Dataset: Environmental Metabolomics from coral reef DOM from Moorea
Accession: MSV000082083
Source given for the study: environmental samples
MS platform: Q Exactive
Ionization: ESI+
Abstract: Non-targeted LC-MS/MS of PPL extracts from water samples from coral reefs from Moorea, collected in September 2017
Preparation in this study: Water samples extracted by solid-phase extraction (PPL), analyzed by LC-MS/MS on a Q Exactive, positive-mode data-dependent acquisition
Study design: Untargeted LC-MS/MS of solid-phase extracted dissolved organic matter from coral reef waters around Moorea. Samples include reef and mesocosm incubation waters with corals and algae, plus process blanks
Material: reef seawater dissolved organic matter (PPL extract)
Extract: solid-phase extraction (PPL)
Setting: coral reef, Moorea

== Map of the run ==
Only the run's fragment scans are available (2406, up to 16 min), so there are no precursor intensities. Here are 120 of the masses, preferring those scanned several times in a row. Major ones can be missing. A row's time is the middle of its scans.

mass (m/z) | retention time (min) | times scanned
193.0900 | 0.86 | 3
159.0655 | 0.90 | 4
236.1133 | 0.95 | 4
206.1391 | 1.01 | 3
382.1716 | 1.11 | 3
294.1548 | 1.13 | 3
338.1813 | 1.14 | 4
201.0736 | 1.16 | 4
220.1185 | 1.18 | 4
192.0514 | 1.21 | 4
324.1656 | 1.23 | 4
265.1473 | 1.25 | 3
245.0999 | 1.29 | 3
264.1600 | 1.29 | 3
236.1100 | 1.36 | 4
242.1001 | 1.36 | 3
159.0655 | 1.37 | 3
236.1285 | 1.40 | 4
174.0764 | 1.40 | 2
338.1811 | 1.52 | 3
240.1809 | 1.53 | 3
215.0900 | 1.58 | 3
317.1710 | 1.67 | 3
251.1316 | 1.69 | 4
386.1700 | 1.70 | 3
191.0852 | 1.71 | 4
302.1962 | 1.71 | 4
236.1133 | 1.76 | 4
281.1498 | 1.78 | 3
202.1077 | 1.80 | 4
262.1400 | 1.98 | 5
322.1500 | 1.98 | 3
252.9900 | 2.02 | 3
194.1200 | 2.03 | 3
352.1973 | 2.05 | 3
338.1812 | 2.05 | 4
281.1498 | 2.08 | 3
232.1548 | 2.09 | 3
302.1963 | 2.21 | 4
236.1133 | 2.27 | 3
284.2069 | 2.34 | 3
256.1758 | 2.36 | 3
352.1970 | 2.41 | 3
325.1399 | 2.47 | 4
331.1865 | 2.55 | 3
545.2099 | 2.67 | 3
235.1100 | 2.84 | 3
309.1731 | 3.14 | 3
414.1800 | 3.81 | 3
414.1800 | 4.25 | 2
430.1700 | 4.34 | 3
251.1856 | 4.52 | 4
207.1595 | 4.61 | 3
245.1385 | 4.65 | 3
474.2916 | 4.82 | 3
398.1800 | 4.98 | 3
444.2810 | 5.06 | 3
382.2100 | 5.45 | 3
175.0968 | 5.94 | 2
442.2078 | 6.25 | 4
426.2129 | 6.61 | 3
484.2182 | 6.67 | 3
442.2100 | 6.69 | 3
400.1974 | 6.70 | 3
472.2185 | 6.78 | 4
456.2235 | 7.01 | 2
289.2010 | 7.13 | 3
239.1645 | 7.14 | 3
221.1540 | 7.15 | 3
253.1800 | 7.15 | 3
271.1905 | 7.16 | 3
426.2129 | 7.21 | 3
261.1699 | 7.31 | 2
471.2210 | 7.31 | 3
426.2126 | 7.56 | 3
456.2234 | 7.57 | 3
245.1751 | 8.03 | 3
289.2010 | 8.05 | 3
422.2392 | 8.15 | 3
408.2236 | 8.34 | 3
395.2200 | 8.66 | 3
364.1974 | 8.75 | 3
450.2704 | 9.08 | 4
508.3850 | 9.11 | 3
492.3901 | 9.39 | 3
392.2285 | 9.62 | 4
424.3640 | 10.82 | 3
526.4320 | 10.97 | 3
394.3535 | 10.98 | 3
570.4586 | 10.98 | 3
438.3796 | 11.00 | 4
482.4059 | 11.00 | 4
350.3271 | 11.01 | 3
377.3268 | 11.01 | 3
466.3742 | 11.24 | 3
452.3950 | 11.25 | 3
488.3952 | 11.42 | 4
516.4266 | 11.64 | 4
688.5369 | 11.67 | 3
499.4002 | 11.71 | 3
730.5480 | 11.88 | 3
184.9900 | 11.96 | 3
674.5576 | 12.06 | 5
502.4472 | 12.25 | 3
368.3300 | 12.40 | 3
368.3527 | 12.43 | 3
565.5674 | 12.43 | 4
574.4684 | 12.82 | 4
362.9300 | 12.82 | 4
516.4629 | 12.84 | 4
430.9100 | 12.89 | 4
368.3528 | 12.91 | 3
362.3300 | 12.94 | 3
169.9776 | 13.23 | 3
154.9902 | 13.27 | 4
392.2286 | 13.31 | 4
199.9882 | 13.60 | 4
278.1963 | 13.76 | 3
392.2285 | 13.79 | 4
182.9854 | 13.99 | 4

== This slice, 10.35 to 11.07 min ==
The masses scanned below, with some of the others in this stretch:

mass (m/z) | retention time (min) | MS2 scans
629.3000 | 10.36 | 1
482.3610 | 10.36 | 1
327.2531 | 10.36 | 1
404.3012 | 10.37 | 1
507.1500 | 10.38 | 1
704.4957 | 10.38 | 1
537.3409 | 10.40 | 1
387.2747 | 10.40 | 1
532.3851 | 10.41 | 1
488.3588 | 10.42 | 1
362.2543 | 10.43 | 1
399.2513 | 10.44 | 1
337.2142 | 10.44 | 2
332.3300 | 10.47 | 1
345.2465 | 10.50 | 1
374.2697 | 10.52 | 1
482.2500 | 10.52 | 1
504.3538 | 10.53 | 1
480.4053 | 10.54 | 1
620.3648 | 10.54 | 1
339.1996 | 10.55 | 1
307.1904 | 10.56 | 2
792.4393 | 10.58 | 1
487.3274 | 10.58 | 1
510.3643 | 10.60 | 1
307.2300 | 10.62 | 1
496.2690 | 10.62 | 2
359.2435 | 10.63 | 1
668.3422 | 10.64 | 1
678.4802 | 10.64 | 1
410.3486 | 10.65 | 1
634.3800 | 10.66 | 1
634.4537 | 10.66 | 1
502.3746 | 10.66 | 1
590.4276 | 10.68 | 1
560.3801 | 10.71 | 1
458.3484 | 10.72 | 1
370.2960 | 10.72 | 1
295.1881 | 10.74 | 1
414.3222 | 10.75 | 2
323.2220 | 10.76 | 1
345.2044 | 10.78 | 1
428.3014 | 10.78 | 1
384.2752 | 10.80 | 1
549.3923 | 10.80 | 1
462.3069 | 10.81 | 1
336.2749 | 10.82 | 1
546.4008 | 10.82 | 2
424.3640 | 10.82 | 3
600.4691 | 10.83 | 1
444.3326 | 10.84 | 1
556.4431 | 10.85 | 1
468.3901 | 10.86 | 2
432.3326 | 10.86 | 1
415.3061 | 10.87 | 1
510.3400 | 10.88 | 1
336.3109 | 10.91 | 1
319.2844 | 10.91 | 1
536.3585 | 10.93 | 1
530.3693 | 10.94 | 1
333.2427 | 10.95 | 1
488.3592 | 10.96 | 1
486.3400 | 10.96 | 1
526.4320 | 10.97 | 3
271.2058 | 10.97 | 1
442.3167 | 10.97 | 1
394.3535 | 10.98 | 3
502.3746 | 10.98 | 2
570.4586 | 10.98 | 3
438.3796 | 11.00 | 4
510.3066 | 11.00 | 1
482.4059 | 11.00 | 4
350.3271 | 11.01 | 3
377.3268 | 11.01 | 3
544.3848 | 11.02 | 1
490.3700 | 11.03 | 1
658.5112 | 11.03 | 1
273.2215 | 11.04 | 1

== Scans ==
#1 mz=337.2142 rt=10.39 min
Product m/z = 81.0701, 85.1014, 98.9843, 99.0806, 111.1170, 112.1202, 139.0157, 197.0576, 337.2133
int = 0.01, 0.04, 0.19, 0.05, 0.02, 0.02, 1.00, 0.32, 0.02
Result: Best ion formula, uncertain: C16H34O5P+. This ion alone may not settle the call.

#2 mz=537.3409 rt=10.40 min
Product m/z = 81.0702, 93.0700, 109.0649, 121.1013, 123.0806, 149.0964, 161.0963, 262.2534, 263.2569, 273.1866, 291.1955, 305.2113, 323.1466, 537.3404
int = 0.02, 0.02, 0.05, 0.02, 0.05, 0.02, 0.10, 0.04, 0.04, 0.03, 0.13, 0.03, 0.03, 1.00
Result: [M+Na]+ of C28H50O8; best candidate, uncertain: CC(C)(C)CC(C)(C)c1ccc(OCCOCCOCCOCCOCCOCCOCCO)cc1. Class: Benzene and substituted derivatives. This ion alone may not settle the call.

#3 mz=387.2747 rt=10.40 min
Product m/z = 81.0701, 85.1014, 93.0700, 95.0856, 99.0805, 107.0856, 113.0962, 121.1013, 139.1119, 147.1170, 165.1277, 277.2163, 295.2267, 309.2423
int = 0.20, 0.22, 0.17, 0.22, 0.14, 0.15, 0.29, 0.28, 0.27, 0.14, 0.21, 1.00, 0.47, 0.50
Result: The ion is C21H39O6+.

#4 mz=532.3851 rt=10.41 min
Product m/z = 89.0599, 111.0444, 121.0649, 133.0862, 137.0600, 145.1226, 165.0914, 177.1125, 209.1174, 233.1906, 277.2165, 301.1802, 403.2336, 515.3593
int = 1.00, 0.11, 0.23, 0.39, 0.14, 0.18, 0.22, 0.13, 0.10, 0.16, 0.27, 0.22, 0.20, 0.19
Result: Appears at about the same time as scan 2, and the two masses fit one molecule, C28H50O8, as [M+Na]+ there and [M+NH4]+ here. Precursor loses NH3 to 515.3593. Assigned product ions: 515.3593 C28H51O8+, 403.2336 C20H35O8+, 277.2165 C18H29O2+, 165.0914 C10H13O2+, 145.1226 C8H17O2+, 121.0649 C8H9O+. [M+NH4]+ of C28H50O8; best candidate, uncertain: CC(C)(C)CC(C)(C)c1ccc(OCCOCCOCCOCCOCCOCCOCCO)cc1. Class: Benzene and substituted derivatives.
Candidates for C28H50O8 [M+NH4]+, with the chance of each: 0.70 CC(C)(C)CC(C)(C)c1ccc(OCCOCCOCCOCCOCCOCCOCCO)cc1 | 0.30 none of these

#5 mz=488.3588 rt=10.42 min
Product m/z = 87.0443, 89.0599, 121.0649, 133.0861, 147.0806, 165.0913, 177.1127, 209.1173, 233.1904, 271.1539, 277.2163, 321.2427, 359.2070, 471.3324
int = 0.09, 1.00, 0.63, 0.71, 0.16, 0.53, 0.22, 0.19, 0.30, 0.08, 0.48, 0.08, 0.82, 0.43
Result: Precursor loses NH3 to 471.3324. [M+NH4]+ of C26H46O7, probably CC(C)(C)CC(C)(C)c1ccc(OCCOCCOCCOCCOCCOCCO)cc1. Class: Benzene and substituted derivatives.
Candidates for C26H46O7 [M+NH4]+, with the chance of each: 0.78 CC(C)(C)CC(C)(C)c1ccc(OCCOCCOCCOCCOCCOCCO)cc1 | 0.22 none of these

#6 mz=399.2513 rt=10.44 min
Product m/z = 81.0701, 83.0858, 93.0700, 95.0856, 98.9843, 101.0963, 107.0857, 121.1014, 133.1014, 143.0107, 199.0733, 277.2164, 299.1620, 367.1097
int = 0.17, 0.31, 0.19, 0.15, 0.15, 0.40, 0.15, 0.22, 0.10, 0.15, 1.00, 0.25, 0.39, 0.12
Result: [M+H]+ of C18H39O7P, probably Tri(butoxyethyl)phosphate, CCCCOCCOP(=O)(OCCOCCCC)OCCOCCCC. Class: Organic phosphoric acids and derivatives. This scan alone may not settle the call.
Candidates for C18H39O7P [M+H]+, with the chance of each: 0.88 Tri(butoxyethyl)phosphate, CCCCOCCOP(=O)(OCCOCCCC)OCCOCCCC | 0.12 none of these

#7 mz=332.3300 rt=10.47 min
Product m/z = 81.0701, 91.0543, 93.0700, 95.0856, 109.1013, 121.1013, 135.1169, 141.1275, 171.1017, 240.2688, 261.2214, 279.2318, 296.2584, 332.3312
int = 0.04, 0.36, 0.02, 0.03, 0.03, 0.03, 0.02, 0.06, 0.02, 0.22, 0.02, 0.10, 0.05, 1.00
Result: Tentatively Benzyl-dimethyl-tetradecylammonium, CCCCCCCCCCCCCC[N+](C)(C)Cc1ccccc1 or a related isomer (C23H42N, [M]+). Class: Benzene and substituted derivatives.

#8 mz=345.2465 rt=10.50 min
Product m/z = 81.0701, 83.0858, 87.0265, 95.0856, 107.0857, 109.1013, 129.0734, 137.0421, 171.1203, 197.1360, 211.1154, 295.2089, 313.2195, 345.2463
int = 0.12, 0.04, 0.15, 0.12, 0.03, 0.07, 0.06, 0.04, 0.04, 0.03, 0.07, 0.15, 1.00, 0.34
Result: Precursor loses CH4O to 313.2195. Fragments with one fitting formula: 109.1013 C8H13+, 95.0856 C7H11+, 81.0701 C6H9+. Candidate ion formulas, none certain: C19H37O3S+, score 0.48.

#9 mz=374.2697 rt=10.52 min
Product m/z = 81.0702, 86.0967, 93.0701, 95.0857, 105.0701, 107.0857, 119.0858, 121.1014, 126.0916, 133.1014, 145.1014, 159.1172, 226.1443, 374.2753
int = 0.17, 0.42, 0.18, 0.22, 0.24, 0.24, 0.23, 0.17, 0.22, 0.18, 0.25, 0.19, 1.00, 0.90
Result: Fragments with one fitting formula: 145.1014 C11H13+, 119.0858 C9H11+, 107.0857 C8H11+, 105.0701 C8H9+, 86.0967 C5H12N+. Candidate ion formulas, none certain: C23H36NO3+, score 0.90. The first would be C23H35NO3 as [M+H]+.

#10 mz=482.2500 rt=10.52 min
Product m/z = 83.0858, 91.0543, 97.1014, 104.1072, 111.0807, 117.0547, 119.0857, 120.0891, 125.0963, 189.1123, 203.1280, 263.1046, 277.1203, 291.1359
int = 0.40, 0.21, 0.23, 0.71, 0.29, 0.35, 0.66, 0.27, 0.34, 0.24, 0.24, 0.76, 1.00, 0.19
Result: Best ion formula, uncertain: C22H41ClNO8+.

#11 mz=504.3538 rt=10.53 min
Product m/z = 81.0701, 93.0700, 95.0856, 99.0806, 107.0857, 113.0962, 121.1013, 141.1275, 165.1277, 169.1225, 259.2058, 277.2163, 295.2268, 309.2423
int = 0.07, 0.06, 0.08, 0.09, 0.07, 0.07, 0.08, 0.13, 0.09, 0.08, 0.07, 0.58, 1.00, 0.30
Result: Ion C26H50NO8+, likely [M+NH4]+ of C26H46O8; structure open.

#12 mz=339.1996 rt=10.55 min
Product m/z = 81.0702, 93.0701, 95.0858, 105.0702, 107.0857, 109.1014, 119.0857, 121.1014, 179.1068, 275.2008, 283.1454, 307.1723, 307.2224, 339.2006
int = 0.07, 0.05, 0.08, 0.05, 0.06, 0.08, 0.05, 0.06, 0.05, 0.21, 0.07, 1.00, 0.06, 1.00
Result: Precursor loses CH4O to 307.1723. Candidate ion formulas, none certain: C19H31O3S+, score 0.67. If C19H31O3S+: fragment formulas: 307.1723 C18H27O2S+, 275.2008 C18H27O2+, 95.0858 C7H11+.

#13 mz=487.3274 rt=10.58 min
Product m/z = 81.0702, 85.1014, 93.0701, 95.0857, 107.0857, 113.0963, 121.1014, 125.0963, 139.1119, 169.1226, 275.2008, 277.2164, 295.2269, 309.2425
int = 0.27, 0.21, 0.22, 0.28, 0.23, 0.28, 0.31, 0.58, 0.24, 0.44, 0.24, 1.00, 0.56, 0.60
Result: Comes out with scan 11, and together they fit one molecule, C26H46O8, as [M+NH4]+ there and [M+H]+ here. The ion is then C26H47O8+.

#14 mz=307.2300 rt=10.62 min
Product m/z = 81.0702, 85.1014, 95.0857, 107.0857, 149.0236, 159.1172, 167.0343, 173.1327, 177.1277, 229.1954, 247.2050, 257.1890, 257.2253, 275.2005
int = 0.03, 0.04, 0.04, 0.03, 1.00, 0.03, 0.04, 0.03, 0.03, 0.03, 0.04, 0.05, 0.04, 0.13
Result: Candidate ion formulas, none certain: C16H35O3S+, score 0.61. The first would be C16H34O3S as [M+H]+. If C16H35O3S+: fragments: 95.0857 C7H11+, 85.1014 C6H13+.

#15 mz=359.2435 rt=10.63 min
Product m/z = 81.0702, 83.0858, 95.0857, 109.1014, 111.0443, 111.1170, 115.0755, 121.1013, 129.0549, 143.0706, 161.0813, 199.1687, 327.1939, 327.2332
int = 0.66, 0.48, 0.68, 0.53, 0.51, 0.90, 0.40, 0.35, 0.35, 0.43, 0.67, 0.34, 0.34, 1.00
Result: Assigned ions: 161.0813 C7H13O4+, 111.1170 C8H15+, 95.0857 C7H11+, 81.0702 C6H9+. Ion C19H35O6+, likely [M+H]+ of C19H34O6; structure open. Class: Fatty Acyls.

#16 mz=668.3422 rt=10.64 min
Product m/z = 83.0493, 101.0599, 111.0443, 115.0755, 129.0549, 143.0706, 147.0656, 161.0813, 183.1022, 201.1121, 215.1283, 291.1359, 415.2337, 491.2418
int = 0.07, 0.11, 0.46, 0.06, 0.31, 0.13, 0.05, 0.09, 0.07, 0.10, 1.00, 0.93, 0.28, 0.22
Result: Fragments with one fitting formula: 161.0813 C7H13O4+, 143.0706 C7H11O3+, 129.0549 C6H9O3+, 111.0443 C6H7O2+, 101.0599 C5H9O2+. Candidate ion formulas, none certain: C30H55NO13P+, score 0.42.

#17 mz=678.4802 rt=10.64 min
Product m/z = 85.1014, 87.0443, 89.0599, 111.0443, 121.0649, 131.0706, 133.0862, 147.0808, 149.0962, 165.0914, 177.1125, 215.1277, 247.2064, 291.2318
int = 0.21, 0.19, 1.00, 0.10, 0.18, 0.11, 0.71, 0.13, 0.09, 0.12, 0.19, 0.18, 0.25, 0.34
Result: Assigned ions: 291.2318 C19H31O2+, 247.2064 C17H27O+, 133.0862 C6H13O3+, 89.0599 C4H9O2+. Tentatively CCCCCCCCCc1ccc(OCCOCCOCCOCCOCCOCCOCCOCCOCCOCCO)cc1 or a related isomer (C35H64O11, [M+NH4]+).
Candidates for C35H64O11 [M+NH4]+, with the chance of each: 0.17 CCCCCCCCCc1ccc(OCCOCCOCCOCCOCCOCCOCCOCCOCCOCCO)cc1 | 0.14 CCCCCCC(C)(C)c1ccc(OCCOCCOCCOCCOCCOCCOCCOCCOCCOCCO)cc1 | 0.06 CC(C)CC(C)CC(C)c1ccc(OCCOCCOCCOCCOCCOCCOCCOCCOCCOCCO)cc1 | 0.63 none of these

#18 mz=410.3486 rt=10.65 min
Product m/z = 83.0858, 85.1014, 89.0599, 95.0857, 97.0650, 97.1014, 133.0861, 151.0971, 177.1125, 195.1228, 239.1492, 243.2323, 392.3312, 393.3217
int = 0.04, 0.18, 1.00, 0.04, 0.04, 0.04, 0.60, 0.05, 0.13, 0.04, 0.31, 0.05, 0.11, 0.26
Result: Precursor loses NH3 to 393.3217. Assigned product ions: 393.3217 C21H45O6+, 239.1492 C10H23O6+, 85.1014 C6H13+. Tentatively 2-[2-[2-[2-(2-undecoxyethoxy)ethoxy]ethoxy]ethoxy]ethanol, CCCCCCCCCCCOCCOCCOCCOCCOCCO or a related isomer (C21H44O6, [M+NH4]+). Class: Organooxygen compounds.

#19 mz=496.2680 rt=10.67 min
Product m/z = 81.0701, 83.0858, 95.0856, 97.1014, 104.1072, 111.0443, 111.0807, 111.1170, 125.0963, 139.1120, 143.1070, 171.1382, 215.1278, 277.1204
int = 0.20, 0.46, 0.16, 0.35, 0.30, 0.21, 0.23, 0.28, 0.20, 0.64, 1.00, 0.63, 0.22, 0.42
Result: Fragments with one fitting formula: 171.1382 C10H19O2+, 143.1070 C8H15O2+, 139.1120 C9H15O+, 97.1014 C7H13+, 83.0858 C6H11+. Candidate ion formulas, none certain: C22H43NO9P+, score 0.80. The first would be C22H42NO9P as [M+H]+.

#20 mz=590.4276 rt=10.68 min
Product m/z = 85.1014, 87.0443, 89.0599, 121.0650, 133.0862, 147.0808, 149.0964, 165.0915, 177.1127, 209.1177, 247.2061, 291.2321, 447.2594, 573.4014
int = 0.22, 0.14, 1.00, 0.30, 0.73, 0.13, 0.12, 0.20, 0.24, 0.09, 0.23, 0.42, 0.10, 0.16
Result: Precursor loses NH3 to 573.4014. Tentatively CCCCCCCCCc1ccc(OCCOCCOCCOCCOCCOCCOCCOCCO)cc1 or a related isomer (C31H56O9, [M+NH4]+). Class: Phenol ethers.
Candidates for C31H56O9 [M+NH4]+, with the chance of each: 0.30 CCCCCCCCCc1ccc(OCCOCCOCCOCCOCCOCCOCCOCCO)cc1 | 0.20 CCCCCCC(C)(C)c1ccc(OCCOCCOCCOCCOCCOCCOCCOCCO)cc1 | 0.50 none of these

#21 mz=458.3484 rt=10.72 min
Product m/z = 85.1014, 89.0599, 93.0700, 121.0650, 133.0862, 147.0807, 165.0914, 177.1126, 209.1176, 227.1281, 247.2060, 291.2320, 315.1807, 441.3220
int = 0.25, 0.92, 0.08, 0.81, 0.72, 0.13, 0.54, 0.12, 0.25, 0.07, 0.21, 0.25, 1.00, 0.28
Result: Precursor loses NH3 to 441.3220. Ion C25H48NO6+, likely [M+NH4]+ of C25H44O6; structure open. Class: Benzene and substituted derivatives.
Candidates for C25H44O6 [M+NH4]+, with the chance of each: 0.28 CCCCCCC(C)(C)c1ccc(OCCOCCOCCOCCOCCO)cc1 | 0.14 CCCCCCCCCc1ccc(OCCOCCOCCOCCOCCO)cc1 | 0.58 none of these

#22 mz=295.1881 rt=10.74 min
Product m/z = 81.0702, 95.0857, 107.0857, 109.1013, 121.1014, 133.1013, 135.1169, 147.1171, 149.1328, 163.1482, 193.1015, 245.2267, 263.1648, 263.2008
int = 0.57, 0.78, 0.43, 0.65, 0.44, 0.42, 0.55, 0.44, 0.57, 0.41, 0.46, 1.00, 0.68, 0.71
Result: Ion C15H28NaO4+, likely [M+Na]+ of C15H28O4; structure open. This ion alone may not settle the call.

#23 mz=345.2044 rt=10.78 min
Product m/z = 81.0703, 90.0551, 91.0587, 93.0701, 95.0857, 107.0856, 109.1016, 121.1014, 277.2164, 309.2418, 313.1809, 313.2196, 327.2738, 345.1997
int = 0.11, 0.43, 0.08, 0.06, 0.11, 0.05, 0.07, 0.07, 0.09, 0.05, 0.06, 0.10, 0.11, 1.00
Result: Fragments with one fitting formula: 121.1014 C9H13+, 109.1016 C8H13+, 95.0857 C7H11+, 90.0551 C3H8NO2+, 81.0703 C6H9+.

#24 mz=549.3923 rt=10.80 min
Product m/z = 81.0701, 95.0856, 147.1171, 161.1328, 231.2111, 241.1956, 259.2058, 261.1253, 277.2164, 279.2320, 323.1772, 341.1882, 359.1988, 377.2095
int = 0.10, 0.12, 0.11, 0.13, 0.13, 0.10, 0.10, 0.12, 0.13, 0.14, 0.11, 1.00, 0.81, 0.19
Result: Fragments with one fitting formula: 161.1328 C12H17+, 147.1171 C11H15+, 95.0856 C7H11+, 81.0701 C6H9+.

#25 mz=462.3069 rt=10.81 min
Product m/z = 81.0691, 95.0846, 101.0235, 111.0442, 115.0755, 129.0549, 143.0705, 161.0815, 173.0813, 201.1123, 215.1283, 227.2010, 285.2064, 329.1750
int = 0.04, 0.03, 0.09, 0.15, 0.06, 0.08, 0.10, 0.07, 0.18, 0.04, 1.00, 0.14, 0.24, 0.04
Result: Assigned ions: 285.2064 C16H29O4+, 215.1283 C11H19O4+, 173.0813 C8H13O4+. Best ion formula, uncertain: C23H44NO8+.

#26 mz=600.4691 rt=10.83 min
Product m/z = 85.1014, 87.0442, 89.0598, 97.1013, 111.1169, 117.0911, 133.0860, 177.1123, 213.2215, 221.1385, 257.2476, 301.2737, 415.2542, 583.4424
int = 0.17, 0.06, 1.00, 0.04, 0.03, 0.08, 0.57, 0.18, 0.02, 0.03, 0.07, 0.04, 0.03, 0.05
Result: Tentatively CCCCCCCCCCOCC(C)OCC(C)OCCOCCOCCOCCOCCOCCOCCO or a related isomer (C30H62O10, [M+NH4]+). Class: Organooxygen compounds.

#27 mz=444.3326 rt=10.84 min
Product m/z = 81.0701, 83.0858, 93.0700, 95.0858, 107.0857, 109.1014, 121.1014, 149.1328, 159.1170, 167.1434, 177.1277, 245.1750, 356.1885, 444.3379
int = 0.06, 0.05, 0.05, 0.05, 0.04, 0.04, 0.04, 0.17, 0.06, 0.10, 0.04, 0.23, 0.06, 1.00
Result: Fragments with one fitting formula: 167.1434 C11H19O+, 159.1170 C12H15+, 149.1328 C11H17+, 95.0858 C7H11+, 81.0701 C6H9+. Candidate ion formulas, none certain: C24H46NO6+, score 0.75.

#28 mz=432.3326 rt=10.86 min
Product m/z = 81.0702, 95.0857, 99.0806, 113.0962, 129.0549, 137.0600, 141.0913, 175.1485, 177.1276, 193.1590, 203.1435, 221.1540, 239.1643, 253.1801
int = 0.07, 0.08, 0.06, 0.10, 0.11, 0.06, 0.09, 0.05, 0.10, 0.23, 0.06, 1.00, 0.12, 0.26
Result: Best ion formula, uncertain: C23H46NO6+. This ion alone may not settle the call.

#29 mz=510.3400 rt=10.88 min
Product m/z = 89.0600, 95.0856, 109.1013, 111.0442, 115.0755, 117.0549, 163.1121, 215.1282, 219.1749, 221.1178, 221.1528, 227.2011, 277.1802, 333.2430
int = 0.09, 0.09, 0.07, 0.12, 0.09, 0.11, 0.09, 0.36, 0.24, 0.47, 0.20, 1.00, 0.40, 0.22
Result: Fragments with one fitting formula: 163.1121 C11H15O+, 117.0549 C5H9O3+, 115.0755 C6H11O2+, 111.0442 C6H7O2+, 89.0600 C4H9O2+.

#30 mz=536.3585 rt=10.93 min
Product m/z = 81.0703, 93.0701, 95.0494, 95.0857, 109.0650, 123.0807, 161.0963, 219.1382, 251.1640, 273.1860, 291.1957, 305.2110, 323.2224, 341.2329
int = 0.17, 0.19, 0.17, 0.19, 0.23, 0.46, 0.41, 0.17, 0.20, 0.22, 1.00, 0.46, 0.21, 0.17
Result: Assigned ions: 305.2110 C19H29O3+, 291.1957 C18H27O3+, 161.0963 C11H13O+, 123.0807 C8H11O+. Ion C30H50NO7+, likely [M+NH4]+ of C30H46O7; structure open.

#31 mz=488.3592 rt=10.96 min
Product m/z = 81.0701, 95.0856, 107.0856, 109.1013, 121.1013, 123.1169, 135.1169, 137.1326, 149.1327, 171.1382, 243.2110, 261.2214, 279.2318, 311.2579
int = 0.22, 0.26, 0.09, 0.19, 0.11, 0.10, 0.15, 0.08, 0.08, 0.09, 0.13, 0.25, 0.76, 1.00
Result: Best ion formula, uncertain: C26H50NO7+. This scan alone may not settle the call.
Candidates for C26H46O7 [M+NH4]+, with the chance of each: 0.13 CC(C)(C)CC(C)(C)c1ccc(OCCOCCOCCOCCOCCOCCO)cc1 | 0.04 CCCCCCCCc1ccc(OCCOCCOCCOCCOCCOCCO)cc1 | 0.83 none of these

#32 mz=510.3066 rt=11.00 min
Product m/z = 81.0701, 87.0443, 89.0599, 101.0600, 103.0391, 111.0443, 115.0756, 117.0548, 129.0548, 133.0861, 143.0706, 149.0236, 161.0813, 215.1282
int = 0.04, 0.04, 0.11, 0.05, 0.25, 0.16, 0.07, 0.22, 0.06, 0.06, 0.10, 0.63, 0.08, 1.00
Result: Best ion formula, uncertain: C27H44NO8+.

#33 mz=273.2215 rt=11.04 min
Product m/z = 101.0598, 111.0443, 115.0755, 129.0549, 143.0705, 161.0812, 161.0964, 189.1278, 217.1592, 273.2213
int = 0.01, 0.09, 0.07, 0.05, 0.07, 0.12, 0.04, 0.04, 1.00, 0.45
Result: Precursor loses C4H8 to 217.1592. The ion is C19H29O+. This scan alone may not settle the call.

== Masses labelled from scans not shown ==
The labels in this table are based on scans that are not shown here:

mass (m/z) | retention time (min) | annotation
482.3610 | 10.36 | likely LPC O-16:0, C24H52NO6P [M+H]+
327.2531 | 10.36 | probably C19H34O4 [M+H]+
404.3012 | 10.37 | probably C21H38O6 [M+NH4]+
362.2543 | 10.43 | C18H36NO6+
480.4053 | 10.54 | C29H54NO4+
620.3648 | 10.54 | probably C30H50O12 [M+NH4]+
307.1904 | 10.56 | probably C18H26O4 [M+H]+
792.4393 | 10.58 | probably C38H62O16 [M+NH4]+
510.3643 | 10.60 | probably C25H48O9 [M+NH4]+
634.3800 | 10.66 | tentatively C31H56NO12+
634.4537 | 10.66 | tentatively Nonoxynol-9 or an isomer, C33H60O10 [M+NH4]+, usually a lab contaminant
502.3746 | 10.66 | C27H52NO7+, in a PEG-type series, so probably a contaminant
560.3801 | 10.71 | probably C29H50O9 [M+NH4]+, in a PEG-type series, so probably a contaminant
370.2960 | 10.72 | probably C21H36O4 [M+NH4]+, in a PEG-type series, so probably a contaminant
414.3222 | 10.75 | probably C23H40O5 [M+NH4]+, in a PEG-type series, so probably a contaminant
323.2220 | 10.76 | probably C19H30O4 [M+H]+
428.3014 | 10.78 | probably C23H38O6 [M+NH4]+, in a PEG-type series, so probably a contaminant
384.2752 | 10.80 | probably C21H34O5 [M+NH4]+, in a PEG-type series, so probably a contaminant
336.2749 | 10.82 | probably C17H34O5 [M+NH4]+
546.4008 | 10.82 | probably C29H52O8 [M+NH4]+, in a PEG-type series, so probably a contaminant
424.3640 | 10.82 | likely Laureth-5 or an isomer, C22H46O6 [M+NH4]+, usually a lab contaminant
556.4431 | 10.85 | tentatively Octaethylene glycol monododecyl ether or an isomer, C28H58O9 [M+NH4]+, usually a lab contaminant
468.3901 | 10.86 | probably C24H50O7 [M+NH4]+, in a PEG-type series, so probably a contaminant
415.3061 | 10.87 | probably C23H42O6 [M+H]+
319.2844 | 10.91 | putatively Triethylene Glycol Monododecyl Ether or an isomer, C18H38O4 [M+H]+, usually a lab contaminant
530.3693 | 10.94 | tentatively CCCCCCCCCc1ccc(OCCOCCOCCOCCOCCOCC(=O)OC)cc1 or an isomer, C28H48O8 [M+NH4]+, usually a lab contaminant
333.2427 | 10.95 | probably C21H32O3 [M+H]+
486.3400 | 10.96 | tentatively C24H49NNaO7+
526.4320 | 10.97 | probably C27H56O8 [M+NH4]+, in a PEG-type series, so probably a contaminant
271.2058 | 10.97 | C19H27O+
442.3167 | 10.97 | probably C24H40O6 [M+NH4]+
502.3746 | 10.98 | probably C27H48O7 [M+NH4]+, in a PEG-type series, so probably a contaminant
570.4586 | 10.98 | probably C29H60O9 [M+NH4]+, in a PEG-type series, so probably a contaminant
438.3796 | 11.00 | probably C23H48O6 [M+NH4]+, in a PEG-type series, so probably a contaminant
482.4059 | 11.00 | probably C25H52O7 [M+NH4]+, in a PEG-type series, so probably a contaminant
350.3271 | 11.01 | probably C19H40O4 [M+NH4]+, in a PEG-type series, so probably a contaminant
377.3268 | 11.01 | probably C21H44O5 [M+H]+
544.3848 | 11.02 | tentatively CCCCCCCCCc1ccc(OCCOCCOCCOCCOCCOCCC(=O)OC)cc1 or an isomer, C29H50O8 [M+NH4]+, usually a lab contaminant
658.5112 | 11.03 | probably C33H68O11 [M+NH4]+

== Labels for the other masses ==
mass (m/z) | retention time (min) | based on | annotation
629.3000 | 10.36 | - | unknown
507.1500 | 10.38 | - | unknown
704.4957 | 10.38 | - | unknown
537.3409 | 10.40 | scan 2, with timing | probably [M+Na]+ of the molecule that gives 532.3851 (C28H50O8), usually a lab contaminant
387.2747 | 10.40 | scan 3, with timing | probably [M+H]+ of the molecule that gives 404.3012 (C21H38O6)
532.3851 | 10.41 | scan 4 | tentatively CC(C)(C)CC(C)(C)c1ccc(OCCOCCOCCOCCOCCOCCOCCO)cc1, C28H50O8 [M+NH4]+, usually a lab contaminant
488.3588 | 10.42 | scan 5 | likely CC(C)(C)CC(C)(C)c1ccc(OCCOCCOCCOCCOCCOCCO)cc1, C26H46O7 [M+NH4]+, usually a lab contaminant
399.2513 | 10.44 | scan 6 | likely Tri(butoxyethyl)phosphate, C18H39O7P [M+H]+, usually a lab contaminant
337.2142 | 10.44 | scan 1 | tentatively C16H34O5P+
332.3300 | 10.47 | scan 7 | tentatively Benzyl-dimethyl-tetradecylammonium or an isomer, C23H42N [M]+, usually a lab contaminant
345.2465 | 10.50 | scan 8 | unknown
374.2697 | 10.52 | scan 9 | unknown
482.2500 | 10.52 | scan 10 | tentatively C22H41ClNO8+
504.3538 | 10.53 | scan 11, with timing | probably [M+NH4]+ of the molecule that gives 487.3274 (C26H46O8)
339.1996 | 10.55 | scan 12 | unknown
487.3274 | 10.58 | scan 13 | probably C26H46O8 [M+H]+
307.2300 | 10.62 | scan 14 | unknown
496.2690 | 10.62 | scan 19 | unknown
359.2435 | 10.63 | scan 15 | probably C19H34O6 [M+H]+
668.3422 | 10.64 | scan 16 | unknown
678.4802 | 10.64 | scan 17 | tentatively CCCCCCCCCc1ccc(OCCOCCOCCOCCOCCOCCOCCOCCOCCOCCO)cc1 or an isomer, C35H64O11 [M+NH4]+, usually a lab contaminant
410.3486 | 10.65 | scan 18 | tentatively 2-[2-[2-[2-(2-undecoxyethoxy)ethoxy]ethoxy]ethoxy]ethanol or an isomer, C21H44O6 [M+NH4]+, usually a lab contaminant
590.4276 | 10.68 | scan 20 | tentatively CCCCCCCCCc1ccc(OCCOCCOCCOCCOCCOCCOCCOCCO)cc1 or an isomer, C31H56O9 [M+NH4]+, usually a lab contaminant
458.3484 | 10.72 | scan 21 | probably C25H44O6 [M+NH4]+, in a PEG-type series, so probably a contaminant
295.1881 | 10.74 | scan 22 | probably C15H28O4 [M+Na]+
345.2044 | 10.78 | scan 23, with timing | probably [M+Na]+ of the molecule that gives 323.2220 (C19H30O4)
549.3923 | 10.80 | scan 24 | unknown
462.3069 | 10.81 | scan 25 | tentatively C23H44NO8+
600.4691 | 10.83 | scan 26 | tentatively CCCCCCCCCCOCC(C)OCC(C)OCCOCCOCCOCCOCCOCCOCCO or an isomer, C30H62O10 [M+NH4]+, usually a lab contaminant
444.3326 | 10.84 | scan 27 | unknown
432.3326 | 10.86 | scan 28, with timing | probably [M+NH4]+ of the molecule that gives 415.3061 (C23H42O6)
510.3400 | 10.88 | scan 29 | unknown
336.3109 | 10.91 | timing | probably [M+NH4]+ of the molecule that gives 319.2844 (putatively Triethylene Glycol Monododecyl Ether or an isomer), usually a lab contaminant
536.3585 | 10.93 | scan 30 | probably C30H46O7 [M+NH4]+
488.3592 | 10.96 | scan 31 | tentatively C26H50NO7+
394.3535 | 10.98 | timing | probably [M+NH4]+ of the molecule that gives 377.3268 (C21H44O5)
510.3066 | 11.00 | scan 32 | tentatively C27H44NO8+
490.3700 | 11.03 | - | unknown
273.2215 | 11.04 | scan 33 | probably C19H29O+

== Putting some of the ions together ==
- At 10.37 min, 2 masses probably come from one molecule, C21H38O6: 404.3012 [M+NH4]+ and 387.2747 [M+H]+.
- At 10.41 min, 2 masses probably come from one molecule, tentatively CC(C)(C)CC(C)(C)c1ccc(OCCOCCOCCOCCOCCOCCOCCO)cc1 (C28H50O8), usually a lab contaminant: 532.3851 [M+NH4]+ and 537.3409 [M+Na]+.
- At 10.58 min, 2 masses probably come from one molecule, C26H46O8: 487.3274 [M+H]+ and 504.3538 [M+NH4]+.
- At 10.76 min, 2 masses probably come from one molecule, C19H30O4: 323.2220 [M+H]+ and 345.2044 [M+Na]+.
- At 10.87 min, 2 masses probably come from one molecule, C23H42O6: 415.3061 [M+H]+ and 432.3326 [M+NH4]+.
- At 10.91 min, 2 masses probably come from one molecule, putatively Triethylene Glycol Monododecyl Ether or an isomer (C18H38O4), usually a lab contaminant: 319.2844 [M+H]+ and 336.3109 [M+NH4]+.
- At 11.01 min, 2 masses probably come from one molecule, C21H44O5: 377.3268 [M+H]+ and 394.3535 [M+NH4]+.